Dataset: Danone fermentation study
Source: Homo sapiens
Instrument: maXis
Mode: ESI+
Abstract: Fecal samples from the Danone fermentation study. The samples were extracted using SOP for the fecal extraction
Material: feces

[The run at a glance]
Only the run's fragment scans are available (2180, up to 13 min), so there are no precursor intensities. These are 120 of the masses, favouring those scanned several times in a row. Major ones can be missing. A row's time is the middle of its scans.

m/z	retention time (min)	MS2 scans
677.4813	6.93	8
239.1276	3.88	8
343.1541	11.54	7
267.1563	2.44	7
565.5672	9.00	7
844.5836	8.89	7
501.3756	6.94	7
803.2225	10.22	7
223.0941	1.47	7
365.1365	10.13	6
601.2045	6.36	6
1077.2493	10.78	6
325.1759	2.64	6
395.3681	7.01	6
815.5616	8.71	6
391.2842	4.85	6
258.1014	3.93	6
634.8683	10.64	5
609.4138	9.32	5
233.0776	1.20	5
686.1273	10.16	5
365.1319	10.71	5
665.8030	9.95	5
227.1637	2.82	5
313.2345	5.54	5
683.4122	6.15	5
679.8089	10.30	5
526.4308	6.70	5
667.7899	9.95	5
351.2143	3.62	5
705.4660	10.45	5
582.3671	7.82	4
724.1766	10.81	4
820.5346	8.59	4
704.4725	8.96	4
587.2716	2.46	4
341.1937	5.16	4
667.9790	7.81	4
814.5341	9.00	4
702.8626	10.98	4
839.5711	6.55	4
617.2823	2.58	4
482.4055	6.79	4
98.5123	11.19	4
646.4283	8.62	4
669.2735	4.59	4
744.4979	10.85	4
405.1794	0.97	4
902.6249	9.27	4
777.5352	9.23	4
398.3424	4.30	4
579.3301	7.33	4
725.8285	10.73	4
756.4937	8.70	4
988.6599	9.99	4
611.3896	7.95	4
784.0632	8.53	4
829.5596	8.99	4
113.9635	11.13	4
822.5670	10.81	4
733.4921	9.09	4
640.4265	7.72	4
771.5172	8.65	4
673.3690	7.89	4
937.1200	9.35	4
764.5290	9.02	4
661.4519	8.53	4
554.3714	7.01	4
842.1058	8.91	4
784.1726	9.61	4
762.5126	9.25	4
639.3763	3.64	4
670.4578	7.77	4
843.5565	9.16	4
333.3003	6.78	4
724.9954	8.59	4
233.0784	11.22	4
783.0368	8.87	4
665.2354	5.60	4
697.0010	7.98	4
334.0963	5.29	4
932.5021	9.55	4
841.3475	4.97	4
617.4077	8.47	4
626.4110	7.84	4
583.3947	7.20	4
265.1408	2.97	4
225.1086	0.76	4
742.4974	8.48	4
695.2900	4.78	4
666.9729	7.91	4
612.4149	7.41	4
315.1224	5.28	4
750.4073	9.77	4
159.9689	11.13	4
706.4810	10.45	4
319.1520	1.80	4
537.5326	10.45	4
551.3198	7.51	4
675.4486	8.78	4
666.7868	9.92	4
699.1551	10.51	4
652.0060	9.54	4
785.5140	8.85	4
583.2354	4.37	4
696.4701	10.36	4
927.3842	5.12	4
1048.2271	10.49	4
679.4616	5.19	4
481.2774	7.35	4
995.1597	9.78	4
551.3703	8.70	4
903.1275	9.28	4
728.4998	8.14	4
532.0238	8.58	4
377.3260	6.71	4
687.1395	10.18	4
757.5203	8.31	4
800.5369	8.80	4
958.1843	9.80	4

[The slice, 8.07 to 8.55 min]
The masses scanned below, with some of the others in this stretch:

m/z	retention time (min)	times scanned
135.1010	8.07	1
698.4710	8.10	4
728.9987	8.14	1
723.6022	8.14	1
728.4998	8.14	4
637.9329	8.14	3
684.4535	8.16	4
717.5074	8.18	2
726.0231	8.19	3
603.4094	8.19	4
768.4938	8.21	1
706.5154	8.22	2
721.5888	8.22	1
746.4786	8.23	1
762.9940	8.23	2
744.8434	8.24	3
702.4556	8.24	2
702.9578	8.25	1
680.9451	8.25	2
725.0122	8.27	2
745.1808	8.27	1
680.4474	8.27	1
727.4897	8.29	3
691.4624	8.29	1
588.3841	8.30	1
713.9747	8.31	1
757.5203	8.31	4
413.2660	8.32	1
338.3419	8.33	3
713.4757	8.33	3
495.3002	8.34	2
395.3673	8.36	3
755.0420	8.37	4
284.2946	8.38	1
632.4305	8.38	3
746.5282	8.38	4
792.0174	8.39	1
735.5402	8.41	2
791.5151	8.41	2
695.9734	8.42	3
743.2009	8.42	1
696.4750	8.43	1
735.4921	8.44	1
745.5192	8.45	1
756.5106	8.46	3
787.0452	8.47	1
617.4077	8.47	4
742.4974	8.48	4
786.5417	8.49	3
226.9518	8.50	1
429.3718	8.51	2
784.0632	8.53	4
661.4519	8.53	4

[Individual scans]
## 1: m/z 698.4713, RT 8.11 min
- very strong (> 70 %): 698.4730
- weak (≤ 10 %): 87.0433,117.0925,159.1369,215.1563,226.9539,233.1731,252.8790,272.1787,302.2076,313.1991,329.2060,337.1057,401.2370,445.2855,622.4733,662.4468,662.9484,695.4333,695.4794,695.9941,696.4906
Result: Mass differences fit 2 H2O to 662.4468. Small ions: 87.0433 C4H7O2+.

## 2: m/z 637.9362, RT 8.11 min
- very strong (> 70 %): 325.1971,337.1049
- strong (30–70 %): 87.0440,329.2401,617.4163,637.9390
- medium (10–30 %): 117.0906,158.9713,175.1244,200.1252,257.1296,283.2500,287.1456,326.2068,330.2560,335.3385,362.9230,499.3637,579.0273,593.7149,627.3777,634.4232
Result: Small ions: 87.0440 C4H7O2+.

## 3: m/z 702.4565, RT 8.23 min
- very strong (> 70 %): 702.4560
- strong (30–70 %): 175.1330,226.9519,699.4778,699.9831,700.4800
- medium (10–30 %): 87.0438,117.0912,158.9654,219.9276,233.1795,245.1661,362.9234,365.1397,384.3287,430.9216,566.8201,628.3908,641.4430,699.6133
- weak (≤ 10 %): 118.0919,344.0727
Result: Small ions: 117.0912 C6H13O2+, 87.0438 C4H7O2+.

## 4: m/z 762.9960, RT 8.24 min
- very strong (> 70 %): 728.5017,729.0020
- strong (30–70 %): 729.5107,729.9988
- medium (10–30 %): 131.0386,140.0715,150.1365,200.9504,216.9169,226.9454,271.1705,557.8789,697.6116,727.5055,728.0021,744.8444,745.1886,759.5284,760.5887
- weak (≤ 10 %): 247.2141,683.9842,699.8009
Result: No annotation.

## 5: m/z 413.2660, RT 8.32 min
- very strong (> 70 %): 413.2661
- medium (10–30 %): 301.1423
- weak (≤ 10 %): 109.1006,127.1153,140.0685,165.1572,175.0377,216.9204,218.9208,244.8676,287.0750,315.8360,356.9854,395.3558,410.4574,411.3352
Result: Best ion formula, uncertain: C24H38NaO4+. A better scan would help confirm this.

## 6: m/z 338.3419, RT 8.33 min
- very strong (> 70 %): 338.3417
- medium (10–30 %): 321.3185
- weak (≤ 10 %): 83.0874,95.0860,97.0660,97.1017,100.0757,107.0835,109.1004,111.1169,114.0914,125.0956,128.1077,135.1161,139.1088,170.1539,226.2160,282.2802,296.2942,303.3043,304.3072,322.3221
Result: The ion is C22H44NO+.
Assigned peaks:
- 95.0860 C7H11+
- 97.1017 C7H13+
- 100.0757 C5H10NO+
- 109.1004 C8H13+
- 111.1169 C8H15+
- 114.0914 C6H12NO+
- 125.0956 C8H13O+
- 128.1077 C7H14NO+
- 135.1161 C10H15+
- 170.1539 C10H20NO+
- 226.2160 C14H28NO+
- 282.2802 C18H36NO+
- 296.2942 C19H38NO+
- 303.3043 C22H39+
- 338.3417 C22H44NO+ precursor

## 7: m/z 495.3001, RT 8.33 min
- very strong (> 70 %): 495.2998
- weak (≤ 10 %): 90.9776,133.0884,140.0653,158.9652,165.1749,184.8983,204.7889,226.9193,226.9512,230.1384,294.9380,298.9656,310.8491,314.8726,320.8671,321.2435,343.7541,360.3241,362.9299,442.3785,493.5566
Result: The ion is C29H45NaO3P+. Another ion of the same compound would help confirm this.

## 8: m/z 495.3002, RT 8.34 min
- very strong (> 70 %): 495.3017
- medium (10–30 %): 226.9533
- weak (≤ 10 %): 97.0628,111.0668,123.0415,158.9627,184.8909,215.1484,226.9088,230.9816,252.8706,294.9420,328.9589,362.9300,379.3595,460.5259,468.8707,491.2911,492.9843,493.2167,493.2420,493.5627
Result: The ion is C29H45NaO3P+. Another ion of the same compound would help confirm this.

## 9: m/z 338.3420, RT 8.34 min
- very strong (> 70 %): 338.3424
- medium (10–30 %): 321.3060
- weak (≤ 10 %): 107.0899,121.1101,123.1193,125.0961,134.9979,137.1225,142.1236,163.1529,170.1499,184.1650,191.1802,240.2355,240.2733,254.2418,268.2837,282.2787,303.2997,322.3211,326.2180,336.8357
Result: The ion is C22H44NO+. A better scan would help confirm this.

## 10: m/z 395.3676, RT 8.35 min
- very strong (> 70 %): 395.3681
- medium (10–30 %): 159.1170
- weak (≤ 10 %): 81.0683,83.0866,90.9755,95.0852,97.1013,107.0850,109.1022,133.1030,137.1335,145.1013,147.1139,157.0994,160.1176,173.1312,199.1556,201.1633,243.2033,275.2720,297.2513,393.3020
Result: The ion is C29H47+.

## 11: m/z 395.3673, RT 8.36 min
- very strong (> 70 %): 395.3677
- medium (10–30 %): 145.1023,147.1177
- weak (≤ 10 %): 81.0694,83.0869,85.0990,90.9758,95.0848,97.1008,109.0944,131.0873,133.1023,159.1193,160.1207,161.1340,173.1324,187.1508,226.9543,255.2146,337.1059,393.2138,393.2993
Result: Best ion formula, uncertain: C29H47+.

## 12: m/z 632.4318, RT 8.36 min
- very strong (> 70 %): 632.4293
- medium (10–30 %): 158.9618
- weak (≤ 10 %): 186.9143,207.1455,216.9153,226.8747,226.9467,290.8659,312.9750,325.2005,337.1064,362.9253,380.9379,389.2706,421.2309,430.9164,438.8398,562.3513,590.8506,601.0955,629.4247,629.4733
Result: Best ion formula, uncertain: C33H63NO8P+. A better scan would help confirm this.

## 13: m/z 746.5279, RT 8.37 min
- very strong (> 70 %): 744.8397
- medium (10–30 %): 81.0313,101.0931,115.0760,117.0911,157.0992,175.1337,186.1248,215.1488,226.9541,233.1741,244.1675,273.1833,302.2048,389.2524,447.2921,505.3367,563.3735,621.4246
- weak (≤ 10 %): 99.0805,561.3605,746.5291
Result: Small ions: 117.0911 C6H13O2+, 115.0760 C6H11O2+, 99.0805 C6H11O+.

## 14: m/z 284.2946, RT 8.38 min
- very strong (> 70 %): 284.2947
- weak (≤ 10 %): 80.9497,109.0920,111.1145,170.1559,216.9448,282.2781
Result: The ion is C18H38NO+.

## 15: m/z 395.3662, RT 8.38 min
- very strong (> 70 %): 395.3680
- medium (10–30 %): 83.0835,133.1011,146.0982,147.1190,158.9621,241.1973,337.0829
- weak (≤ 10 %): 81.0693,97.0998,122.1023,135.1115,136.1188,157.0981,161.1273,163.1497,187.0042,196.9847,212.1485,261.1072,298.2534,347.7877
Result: The ion is C29H47+. A better scan would help confirm this.

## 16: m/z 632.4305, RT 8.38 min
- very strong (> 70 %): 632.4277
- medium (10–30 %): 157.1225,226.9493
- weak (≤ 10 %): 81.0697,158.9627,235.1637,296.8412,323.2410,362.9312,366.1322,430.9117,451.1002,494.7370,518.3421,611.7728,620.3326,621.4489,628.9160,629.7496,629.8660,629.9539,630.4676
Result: Best ion formula, uncertain: C33H63NO8P+. A better scan would help confirm this.

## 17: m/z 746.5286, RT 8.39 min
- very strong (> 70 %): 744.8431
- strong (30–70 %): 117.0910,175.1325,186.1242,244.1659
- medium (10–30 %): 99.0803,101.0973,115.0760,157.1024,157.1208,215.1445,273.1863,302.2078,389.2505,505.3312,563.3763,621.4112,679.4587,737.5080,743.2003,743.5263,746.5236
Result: Small ions: 117.0910 C6H13O2+, 115.0760 C6H11O2+.

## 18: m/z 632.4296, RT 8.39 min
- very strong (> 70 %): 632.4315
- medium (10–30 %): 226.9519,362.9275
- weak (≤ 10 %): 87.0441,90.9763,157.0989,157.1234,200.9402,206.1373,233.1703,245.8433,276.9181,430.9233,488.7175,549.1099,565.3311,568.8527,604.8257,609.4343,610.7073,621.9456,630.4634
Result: Best ion formula, uncertain: C33H63NO8P+. A better scan would help confirm this.

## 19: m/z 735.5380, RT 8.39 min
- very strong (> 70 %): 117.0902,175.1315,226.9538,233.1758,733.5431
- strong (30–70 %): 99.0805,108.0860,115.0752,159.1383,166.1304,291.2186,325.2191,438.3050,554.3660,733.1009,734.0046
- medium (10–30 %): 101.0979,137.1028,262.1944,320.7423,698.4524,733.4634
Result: Small ions: 159.1383 C9H19O2+, 99.0805 C6H11O+.

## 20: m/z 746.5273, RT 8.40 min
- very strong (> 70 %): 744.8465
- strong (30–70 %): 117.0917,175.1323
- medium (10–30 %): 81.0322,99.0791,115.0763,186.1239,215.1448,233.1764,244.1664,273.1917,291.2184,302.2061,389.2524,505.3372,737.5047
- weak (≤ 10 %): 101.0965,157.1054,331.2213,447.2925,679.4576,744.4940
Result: Small ions: 117.0917 C6H13O2+, 101.0965 C6H13O+.

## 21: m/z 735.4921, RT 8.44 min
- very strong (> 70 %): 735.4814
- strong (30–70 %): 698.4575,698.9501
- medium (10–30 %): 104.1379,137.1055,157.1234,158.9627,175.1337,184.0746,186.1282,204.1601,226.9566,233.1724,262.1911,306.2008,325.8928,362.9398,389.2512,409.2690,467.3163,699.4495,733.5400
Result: Best ion formula, uncertain: C37H72N2O10P+.

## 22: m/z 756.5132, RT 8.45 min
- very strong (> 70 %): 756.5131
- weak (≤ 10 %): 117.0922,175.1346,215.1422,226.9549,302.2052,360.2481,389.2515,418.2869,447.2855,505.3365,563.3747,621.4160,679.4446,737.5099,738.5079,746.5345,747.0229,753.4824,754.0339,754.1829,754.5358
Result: Best ion formula, uncertain: C41H75NO9P+. A better scan would help confirm this.

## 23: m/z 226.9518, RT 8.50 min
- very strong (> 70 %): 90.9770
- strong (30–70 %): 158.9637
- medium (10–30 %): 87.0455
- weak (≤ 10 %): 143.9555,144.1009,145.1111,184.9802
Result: Reads as salt cluster ion.

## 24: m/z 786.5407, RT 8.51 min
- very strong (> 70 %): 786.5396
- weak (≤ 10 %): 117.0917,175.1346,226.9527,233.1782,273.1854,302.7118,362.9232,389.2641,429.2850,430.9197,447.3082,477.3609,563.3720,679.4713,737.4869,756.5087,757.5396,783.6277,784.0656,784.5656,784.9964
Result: Best ion formula, uncertain: C46H77NO7P+. A better scan would help confirm this.

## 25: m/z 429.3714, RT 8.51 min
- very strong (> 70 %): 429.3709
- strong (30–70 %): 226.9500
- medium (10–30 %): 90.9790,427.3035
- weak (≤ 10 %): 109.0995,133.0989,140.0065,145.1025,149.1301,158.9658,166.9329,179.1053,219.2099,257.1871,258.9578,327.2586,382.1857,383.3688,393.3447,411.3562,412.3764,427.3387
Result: Best ion formula, uncertain: C29H49O2+.

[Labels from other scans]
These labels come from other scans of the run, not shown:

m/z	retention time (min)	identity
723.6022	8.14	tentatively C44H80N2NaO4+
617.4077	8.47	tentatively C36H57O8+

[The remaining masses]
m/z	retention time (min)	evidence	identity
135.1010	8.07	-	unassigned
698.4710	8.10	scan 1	unassigned
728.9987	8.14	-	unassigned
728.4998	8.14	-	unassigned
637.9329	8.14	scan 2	unassigned
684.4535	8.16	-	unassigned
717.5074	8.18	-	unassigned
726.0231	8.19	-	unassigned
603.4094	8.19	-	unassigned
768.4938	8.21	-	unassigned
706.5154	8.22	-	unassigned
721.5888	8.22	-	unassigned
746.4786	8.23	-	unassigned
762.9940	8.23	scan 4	unassigned
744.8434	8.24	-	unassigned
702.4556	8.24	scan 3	unassigned
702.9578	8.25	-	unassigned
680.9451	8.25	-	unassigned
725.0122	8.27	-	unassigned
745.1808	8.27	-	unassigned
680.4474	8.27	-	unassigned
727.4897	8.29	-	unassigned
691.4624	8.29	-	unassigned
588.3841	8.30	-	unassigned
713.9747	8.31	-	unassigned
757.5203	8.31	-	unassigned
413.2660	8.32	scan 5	tentatively C24H38NaO4+
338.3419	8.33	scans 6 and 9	C22H44NO+
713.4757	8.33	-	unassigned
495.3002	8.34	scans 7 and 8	probably C29H45NaO3P+
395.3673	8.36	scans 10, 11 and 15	probably C29H47+
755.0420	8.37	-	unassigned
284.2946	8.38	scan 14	probably C18H38NO+
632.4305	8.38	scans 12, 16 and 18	tentatively C33H63NO8P+
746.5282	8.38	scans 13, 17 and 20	unassigned
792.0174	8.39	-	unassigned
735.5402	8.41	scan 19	unassigned
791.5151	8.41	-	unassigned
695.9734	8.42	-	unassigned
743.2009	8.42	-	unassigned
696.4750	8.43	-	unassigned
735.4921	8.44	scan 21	tentatively C37H72N2O10P+
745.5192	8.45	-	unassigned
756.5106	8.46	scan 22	tentatively C41H75NO9P+
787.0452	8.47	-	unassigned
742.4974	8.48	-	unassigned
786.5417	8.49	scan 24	tentatively C46H77NO7P+
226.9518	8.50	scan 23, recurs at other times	probably a salt cluster ion (perhaps background, or a peak's tail)
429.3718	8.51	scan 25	tentatively C29H49O2+
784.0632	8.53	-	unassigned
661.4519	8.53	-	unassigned